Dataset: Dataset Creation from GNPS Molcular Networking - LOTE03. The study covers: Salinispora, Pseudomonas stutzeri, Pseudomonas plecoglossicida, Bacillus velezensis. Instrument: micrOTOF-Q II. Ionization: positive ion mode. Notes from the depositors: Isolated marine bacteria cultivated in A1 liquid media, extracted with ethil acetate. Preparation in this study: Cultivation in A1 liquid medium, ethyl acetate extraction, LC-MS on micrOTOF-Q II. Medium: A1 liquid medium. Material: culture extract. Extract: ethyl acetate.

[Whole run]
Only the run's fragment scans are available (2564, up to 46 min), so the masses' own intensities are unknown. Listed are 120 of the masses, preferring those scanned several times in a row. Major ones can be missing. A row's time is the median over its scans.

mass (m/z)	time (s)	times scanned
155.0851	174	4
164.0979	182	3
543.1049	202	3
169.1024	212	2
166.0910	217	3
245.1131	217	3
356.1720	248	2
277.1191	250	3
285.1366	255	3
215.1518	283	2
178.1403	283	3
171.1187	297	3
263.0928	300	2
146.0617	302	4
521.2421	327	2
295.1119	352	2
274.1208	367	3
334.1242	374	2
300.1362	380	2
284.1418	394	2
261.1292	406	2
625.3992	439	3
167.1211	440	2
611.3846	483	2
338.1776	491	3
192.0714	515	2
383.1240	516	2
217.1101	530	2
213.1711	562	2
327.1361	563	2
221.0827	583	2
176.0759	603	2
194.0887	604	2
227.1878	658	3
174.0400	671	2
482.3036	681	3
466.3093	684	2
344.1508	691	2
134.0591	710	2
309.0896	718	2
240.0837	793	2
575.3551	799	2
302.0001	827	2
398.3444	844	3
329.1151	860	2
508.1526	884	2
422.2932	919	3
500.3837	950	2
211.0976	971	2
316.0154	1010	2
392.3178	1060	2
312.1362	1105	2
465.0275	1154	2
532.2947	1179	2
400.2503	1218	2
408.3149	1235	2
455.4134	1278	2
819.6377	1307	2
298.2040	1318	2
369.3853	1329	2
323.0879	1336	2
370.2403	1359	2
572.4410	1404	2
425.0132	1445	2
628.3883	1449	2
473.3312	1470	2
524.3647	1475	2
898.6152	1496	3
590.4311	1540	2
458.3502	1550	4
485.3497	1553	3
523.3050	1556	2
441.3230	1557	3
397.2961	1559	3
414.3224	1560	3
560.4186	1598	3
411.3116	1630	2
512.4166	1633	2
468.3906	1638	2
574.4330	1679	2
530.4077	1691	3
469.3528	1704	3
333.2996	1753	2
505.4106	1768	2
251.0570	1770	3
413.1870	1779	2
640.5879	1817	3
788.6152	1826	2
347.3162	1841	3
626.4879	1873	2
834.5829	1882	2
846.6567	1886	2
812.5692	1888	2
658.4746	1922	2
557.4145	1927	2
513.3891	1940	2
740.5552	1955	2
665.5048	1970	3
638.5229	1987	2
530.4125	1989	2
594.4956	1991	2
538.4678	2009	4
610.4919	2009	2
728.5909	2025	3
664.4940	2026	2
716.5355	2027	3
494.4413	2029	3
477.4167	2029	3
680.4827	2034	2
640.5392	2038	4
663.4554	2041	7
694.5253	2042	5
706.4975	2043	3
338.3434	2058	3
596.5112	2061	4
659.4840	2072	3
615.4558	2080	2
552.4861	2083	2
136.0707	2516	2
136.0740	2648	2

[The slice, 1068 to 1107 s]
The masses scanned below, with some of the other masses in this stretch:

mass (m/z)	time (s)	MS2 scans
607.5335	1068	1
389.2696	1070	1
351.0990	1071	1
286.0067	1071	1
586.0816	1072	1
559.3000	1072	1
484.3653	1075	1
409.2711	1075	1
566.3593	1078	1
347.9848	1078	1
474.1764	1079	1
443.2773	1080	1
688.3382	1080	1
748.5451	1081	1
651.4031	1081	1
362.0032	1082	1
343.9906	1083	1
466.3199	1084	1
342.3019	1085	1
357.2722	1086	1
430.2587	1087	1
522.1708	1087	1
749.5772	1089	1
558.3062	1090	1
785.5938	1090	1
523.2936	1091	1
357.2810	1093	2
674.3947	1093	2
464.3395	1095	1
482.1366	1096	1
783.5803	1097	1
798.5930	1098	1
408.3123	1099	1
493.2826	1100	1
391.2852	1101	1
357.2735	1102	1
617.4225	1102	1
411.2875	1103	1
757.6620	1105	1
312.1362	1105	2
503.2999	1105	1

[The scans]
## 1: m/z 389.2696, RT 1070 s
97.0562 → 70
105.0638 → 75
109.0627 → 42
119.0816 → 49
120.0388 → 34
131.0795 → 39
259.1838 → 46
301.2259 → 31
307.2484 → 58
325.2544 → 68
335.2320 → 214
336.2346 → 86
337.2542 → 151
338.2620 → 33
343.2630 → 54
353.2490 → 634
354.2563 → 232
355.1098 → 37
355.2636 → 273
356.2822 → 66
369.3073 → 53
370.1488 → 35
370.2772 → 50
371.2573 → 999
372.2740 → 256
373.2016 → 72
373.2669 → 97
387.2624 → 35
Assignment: Ion C24H37O4+, likely [M+H]+ of C24H36O4; structure open.
Annotated peaks: m/z 325.2544 C23H33O+; m/z 343.2630 C23H35O2+; m/z 353.2490 C24H33O2+; m/z 371.2573 C24H35O3+
Candidates for C24H36O4 [M+H]+, with the chance of each: 3,12-Diketocholanic acid, CC(CCC(=O)O)C1CCC2C3CCC4CC(=O)CCC4(C)C3CC(=O)C12C, p=33%; 3beta-Hydroxy-11-oxo-5beta-chol-8-en-24-oic Acid, CC(CCC(=O)O)C1CCC2C3=C(C(=O)CC21C)C1(C)CCC(O)CC1CC3, p=7%; 3alpha-Hydroxy-15-oxo-5beta-chol-8-en-24-oic Acid, CC(CCC(=O)O)C1CC(=O)C2C3=C(CCC21C)C1(C)CCC(O)CC1CC3, p=7%; none of these, p=53%

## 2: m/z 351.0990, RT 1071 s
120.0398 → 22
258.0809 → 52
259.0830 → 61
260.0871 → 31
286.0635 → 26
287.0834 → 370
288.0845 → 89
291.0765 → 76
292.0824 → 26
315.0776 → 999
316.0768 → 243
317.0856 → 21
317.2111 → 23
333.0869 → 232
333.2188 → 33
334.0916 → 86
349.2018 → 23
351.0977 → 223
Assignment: Best ion formula, uncertain: C19H15N2O5+.
Annotated peaks: m/z 287.0834 C18H11N2O2+; m/z 291.0765 C17H11N2O3+; m/z 315.0776 C19H11N2O3+; m/z 333.0869 C19H13N2O4+; m/z 351.0977 precursor

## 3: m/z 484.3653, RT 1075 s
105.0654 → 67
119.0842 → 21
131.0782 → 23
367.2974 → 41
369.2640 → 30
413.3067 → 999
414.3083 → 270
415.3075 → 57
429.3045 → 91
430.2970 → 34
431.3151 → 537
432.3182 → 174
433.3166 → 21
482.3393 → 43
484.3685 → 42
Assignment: Ion C27H50NO6+, likely [M+NH4]+ of C27H46O6; structure open. Class: Steroids and steroid derivatives.
Annotated peaks: m/z 367.2974 C26H39O+; m/z 413.3067 C27H41O3+; m/z 415.3075 C23H43O6+; m/z 431.3151 C27H43O4+; m/z 484.3685 precursor
Candidates for C27H46O6 [M+NH4]+, with the chance of each: CC(CCC(O)C(C)C(=O)O)C1CCC2C3C(O)CC4CC(O)CCC4(C)C3CC(O)C12C, p=29%; CC(CCCC(C)(O)C(=O)O)C1CCC2C3C(O)CC4CC(O)CCC4(C)C3CC(O)C12C, p=9%; CC(CC(O)CC(C)C1CCC2C3C(O)CC4CC(O)CCC4(C)C3CC(O)C12C)C(=O)O, p=8%; CC(CCCC(C)C1CCC2C3C(O)C(O)C4CC(O)CCC4(C)C3CC(O)C12C)C(=O)O, p=7%; CC(CCCC(CO)C(=O)O)C1CCC2C3C(O)CC4CC(O)CCC4(C)C3CC(O)C12C, p=5%; none of these, p=42%

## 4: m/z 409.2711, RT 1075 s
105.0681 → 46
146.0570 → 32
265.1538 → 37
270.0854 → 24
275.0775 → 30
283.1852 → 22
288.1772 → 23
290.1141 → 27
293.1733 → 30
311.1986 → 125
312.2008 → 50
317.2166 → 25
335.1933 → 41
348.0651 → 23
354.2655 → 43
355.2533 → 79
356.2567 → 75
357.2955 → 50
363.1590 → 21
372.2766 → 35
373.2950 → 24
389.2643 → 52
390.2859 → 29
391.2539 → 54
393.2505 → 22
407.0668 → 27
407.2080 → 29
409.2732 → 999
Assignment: Neutral losses: HF to 389.2643, HCl to 373.2950. Formula: undetermined. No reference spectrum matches.

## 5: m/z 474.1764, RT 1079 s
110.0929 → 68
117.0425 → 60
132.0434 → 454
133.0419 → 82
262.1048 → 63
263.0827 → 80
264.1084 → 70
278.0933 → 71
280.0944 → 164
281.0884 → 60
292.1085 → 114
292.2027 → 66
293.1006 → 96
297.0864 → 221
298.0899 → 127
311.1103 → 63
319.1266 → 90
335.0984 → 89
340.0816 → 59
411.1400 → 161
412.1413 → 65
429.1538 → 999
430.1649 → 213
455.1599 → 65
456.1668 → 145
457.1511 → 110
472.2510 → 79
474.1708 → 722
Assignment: Neutral losses: NH3 to 457.1511, H2O to 456.1668, CH3NO to 429.1538. Formula: undetermined. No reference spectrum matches.

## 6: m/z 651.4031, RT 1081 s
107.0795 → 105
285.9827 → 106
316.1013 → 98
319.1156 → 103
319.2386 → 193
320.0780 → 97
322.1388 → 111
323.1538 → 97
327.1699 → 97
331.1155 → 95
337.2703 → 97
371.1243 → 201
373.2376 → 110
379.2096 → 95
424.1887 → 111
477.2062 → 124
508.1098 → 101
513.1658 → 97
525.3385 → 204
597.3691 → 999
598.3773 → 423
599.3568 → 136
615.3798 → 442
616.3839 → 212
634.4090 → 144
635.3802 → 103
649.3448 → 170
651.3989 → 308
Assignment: Neutral losses: 2 H2O to 615.3798, 3 H2O to 597.3691. Formula: undetermined. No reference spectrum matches.

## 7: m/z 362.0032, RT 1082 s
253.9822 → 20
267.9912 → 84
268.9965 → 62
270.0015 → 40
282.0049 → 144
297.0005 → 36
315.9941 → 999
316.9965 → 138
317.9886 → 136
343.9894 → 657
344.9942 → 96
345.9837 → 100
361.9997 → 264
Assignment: Likely metal adduct ion.

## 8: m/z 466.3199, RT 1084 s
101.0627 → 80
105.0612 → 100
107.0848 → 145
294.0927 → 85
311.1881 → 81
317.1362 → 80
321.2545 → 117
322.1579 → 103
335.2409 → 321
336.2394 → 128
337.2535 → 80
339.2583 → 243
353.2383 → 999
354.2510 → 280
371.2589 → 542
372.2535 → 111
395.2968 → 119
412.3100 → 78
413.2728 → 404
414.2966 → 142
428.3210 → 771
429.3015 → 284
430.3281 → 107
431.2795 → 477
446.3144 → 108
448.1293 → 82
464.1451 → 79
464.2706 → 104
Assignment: Best ion formula, uncertain: C26H44NO6+. Class: Steroids and steroid derivatives. This scan alone may not settle the call.
Annotated peaks: m/z 107.0848 C8H11+; m/z 311.1881 C17H27O5+; m/z 335.2409 C17H35O6+; m/z 336.2394 C16H34NO6+; m/z 337.2535 C24H33O+; m/z 371.2589 C24H35O3+; m/z 372.2535 C23H34NO3+; m/z 412.3100 C23H42NO5+; m/z 413.2728 C26H37O4+; m/z 431.2795 C26H39O5+

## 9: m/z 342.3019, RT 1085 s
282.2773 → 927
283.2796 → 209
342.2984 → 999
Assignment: Ion C20H40NO3+, likely [M+H]+ of C20H39NO3; structure open.
Annotated peaks: m/z 282.2773 C18H36NO+; m/z 342.2984 precursor

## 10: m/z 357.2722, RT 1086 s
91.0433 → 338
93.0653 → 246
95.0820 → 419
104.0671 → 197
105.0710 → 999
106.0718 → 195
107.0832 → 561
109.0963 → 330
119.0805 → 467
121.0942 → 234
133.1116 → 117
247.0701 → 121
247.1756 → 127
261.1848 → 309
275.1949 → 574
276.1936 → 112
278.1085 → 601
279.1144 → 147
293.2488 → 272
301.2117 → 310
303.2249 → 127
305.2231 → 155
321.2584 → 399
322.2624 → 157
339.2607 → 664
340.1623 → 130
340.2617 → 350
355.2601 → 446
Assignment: Neutral losses: H2O to 339.2607. Small ions: 119.0805 C4H11N2O2+. Formula: undetermined. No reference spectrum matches.

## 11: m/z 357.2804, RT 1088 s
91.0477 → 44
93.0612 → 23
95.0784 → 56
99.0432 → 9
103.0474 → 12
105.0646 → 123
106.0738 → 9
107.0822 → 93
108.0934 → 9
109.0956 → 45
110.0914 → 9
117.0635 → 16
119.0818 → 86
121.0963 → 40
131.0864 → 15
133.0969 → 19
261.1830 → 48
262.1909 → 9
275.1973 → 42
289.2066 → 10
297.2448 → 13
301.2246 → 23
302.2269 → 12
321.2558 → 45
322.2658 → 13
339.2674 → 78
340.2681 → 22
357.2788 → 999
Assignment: Best ion formula, uncertain: C24H37O2+. This scan alone may not settle the call.

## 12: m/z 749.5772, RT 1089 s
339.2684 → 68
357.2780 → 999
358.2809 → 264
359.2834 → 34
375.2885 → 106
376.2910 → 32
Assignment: Composition C48H77O6+; not identified further.
Annotated peaks: m/z 339.2684 C24H35O+; m/z 357.2780 C24H37O2+; m/z 375.2885 C24H39O3+

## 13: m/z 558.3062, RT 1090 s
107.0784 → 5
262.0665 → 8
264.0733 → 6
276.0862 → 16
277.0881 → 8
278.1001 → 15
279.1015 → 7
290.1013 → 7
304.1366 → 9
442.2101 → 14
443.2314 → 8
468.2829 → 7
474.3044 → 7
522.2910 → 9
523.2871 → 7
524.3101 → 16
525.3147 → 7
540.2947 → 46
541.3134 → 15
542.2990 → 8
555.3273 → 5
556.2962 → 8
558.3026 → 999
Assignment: Neutral losses: H2O to 540.2947. Ranked ion formulas (unconfirmed): C24H49NO11P+, score 0.61. The first would be C24H48NO11P as [M+H]+. Assuming C24H49NO11P+: fragments: 540.2947 C24H47NO10P+, 474.3044 C24H44NO8+, 277.0881 C18H13O3+, 264.0733 C9H14NO8+. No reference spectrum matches.

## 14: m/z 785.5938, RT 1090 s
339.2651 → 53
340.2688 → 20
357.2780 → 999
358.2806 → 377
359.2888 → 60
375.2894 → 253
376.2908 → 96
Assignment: Best ion formula, uncertain: C48H81O8+.
Annotated peaks: m/z 357.2780 C24H37O2+; m/z 375.2894 C24H39O3+

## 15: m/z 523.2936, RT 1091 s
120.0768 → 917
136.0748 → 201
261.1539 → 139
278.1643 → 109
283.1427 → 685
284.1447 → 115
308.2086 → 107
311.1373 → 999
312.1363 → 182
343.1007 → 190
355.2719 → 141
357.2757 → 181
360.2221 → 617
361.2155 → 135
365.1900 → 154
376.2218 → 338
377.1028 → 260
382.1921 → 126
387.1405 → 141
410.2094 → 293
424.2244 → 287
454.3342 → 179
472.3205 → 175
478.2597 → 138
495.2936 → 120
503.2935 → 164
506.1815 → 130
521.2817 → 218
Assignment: Best ion formula, uncertain: C29H39N4O5+.
Annotated peaks: m/z 120.0768 C3H10N3O2+; m/z 136.0748 C8H10NO+; m/z 261.1539 C10H21N4O4+; m/z 278.1643 C18H20N3+; m/z 312.1363 C17H18N3O3+; m/z 343.1007 C16H15N4O5+; m/z 376.2218 C20H30N3O4+; m/z 424.2244 C24H30N3O4+; m/z 495.2936 C28H39N4O4+

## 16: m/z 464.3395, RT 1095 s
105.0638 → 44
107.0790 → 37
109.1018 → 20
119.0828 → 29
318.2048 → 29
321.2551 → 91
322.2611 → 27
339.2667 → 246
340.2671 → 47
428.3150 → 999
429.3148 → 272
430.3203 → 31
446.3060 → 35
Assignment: Likely CC(CCC(=O)NCCC(=O)O)C1CCC2C3CCC4CC(O)CCC4(C)C3CC(O)C12C or a close isomer (C27H45NO5, [M+H]+). Class: Steroids and steroid derivatives.
Annotated peaks: m/z 321.2551 C24H33+; m/z 339.2667 C24H35O+; m/z 428.3150 C27H42NO3+

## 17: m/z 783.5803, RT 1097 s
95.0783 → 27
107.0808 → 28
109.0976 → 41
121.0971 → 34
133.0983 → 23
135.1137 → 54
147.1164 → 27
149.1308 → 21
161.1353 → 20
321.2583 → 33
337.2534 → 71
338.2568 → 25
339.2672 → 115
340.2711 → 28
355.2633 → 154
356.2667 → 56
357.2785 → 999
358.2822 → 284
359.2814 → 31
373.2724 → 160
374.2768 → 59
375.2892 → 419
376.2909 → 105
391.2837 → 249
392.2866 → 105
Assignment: [M+H]+ of C48H78O8; a weak lead is CC(CCC(=O)O)C1CCC2C3C(O)CC4CC(OC(=O)CCC(C)C5CCC6C7C(O)CC8CC(O)CCC8(C)C7CC(O)C56C)CCC4(C)C3CCC12C or something close to it.
Annotated peaks: m/z 337.2534 C24H33O+; m/z 339.2672 C24H35O+; m/z 355.2633 C24H35O2+; m/z 357.2785 C24H37O2+; m/z 373.2724 C24H37O3+; m/z 375.2892 C24H39O3+; m/z 391.2837 C24H39O4+
Candidates for C48H78O8 [M+H]+, with the chance of each: CC(CCC(=O)O)C1CCC2C3C(O)CC4CC(OC(=O)CCC(C)C5CCC6C7C(O)CC8CC(O)CCC8(C)C7CC(O)C56C)CCC4(C)C3CCC12C, p=20%; CC(CCC(=O)OC1CCC2(C)C(C1)CC(O)C1C2CC(O)C2(C)C(C(C)CCC(=O)O)CCC12)C1CCC2C3CCC4CC(O)CCC4(C)C3CC(O)C12C, p=10%; CC(CCC(=O)OC1CCC2(C)C(C1)CC(O)C1C2CC(O)C2(C)C(C(C)CCC(=O)O)CCC12)C1CCC2C3C(O)CC4CC(O)CCC4(C)C3CCC12C, p=7%; none of these, p=63%

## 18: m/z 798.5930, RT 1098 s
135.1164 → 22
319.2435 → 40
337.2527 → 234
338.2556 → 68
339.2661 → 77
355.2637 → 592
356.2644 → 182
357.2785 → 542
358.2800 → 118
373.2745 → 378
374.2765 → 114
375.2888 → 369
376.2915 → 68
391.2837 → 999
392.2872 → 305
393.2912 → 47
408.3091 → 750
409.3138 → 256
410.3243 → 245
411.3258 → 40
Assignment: Best ion formula, uncertain: C48H80NO8+. Another ion of the same compound would help confirm this.
Annotated peaks: m/z 319.2435 C24H31+; m/z 337.2527 C24H33O+; m/z 339.2661 C24H35O+; m/z 355.2637 C24H35O2+; m/z 357.2785 C24H37O2+; m/z 373.2745 C24H37O3+; m/z 375.2888 C24H39O3+; m/z 391.2837 C24H39O4+; m/z 408.3091 C24H42NO4+; m/z 410.3243 C24H44NO4+

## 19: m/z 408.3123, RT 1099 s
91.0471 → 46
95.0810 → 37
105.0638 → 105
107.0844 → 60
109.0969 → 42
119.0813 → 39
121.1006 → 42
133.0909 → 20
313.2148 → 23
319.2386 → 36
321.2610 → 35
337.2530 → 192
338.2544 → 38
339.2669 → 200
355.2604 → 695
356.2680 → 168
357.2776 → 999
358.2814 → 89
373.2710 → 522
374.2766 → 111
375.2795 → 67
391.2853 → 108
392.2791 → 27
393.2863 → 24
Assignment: Composition C24H42NO4+; not identified further. Class: Steroids and steroid derivatives.
Annotated peaks: m/z 107.0844 C8H11+; m/z 121.1006 C9H13+; m/z 337.2530 C24H33O+; m/z 355.2604 C24H35O2+; m/z 373.2710 C24H37O3+; m/z 391.2853 C24H39O4+

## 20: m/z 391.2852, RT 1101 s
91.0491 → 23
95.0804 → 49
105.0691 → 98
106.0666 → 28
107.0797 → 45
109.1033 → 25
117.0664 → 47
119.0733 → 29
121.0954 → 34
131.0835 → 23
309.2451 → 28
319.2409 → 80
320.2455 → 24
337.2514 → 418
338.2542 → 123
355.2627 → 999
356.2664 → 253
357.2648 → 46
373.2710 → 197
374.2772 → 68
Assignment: Composition C24H39O4+; not identified further. Class: Steroids and steroid derivatives. May be an in-source fragment.
Annotated peaks: m/z 105.0691 C8H9+; m/z 319.2409 C24H31+; m/z 337.2514 C24H33O+; m/z 355.2627 C24H35O2+; m/z 373.2710 C24H37O3+

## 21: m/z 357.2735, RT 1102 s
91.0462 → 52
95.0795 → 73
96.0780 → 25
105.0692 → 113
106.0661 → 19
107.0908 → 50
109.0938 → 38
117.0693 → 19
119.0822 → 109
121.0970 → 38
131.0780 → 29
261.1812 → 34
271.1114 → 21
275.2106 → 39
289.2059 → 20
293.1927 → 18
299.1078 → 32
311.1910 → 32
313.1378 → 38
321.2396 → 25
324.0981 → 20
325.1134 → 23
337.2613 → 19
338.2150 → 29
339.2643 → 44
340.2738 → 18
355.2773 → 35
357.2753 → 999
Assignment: Neutral losses: H2O to 339.2643. Small ions: 106.0661 C7H8N+. Formula: undetermined. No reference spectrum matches.

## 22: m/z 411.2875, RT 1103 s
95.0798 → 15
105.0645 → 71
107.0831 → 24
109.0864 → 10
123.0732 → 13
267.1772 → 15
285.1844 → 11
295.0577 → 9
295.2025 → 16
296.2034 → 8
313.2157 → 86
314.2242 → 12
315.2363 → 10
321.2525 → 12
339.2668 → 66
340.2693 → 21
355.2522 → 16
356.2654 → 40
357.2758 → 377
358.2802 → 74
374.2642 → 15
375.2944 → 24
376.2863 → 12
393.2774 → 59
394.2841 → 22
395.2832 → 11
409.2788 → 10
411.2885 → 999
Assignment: Neutral losses: H2O to 393.2774. Ranked ion formulas (unconfirmed): C22H39N2O5+, score 0.63. The first would be C22H38N2O5 as [M+H]+. Assuming C22H39N2O5+: assigned ions: 393.2774 C22H37N2O4+, 357.2758 C19H37N2O4+, 339.2668 C19H35N2O3+, 295.2025 C16H27N2O3+, 107.0831 C3H11N2O2+, 105.0645 C3H9N2O2+. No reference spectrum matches.

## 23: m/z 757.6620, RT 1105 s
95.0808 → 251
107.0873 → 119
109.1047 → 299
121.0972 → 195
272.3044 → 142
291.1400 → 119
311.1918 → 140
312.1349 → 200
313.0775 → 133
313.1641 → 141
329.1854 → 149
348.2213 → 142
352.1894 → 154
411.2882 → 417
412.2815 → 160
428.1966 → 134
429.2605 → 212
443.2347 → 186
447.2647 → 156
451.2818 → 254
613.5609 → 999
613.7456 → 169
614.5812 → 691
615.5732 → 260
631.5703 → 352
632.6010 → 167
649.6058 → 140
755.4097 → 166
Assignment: Small ions: 107.0873 C8H11+. Ranked ion formulas (unconfirmed): C44H90N2O5P+, score 0.10. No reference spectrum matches.

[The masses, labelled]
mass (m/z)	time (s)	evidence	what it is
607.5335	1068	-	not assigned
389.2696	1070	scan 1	probably C24H36O4 [M+H]+
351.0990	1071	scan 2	tentatively C19H15N2O5+
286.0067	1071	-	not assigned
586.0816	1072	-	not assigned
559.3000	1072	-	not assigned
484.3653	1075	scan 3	probably C27H46O6 [M+NH4]+
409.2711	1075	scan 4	not assigned
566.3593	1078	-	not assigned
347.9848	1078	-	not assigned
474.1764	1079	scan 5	not assigned
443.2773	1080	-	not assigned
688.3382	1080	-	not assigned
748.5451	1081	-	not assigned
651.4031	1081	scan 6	not assigned
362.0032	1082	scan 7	probably a metal adduct ion
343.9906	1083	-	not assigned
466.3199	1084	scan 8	tentatively C26H44NO6+
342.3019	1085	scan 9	probably C20H39NO3 [M+H]+
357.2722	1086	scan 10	not assigned
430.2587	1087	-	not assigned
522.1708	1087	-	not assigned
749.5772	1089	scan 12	C48H77O6+
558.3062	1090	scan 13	not assigned
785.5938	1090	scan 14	tentatively C48H81O8+
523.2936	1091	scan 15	tentatively C29H39N4O5+
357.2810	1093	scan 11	tentatively C24H37O2+
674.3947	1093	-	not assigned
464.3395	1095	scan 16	likely CC(CCC(=O)NCCC(=O)O)C1CCC2C3CCC4CC(O)CCC4(C)C3CC(O)C12C or an isomer, C27H45NO5 [M+H]+
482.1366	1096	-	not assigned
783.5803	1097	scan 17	tentatively CC(CCC(=O)O)C1CCC2C3C(O)CC4CC(OC(=O)CCC(C)C5CCC6C7C(O)CC8CC(O)CCC8(C)C7CC(O)C56C)CCC4(C)C3CCC12C or an isomer, C48H78O8 [M+H]+
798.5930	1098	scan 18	tentatively C48H80NO8+
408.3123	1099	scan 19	C24H42NO4+
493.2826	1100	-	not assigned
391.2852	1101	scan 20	C24H39O4+
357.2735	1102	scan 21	not assigned
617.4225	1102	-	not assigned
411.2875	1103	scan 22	not assigned
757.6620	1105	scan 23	not assigned
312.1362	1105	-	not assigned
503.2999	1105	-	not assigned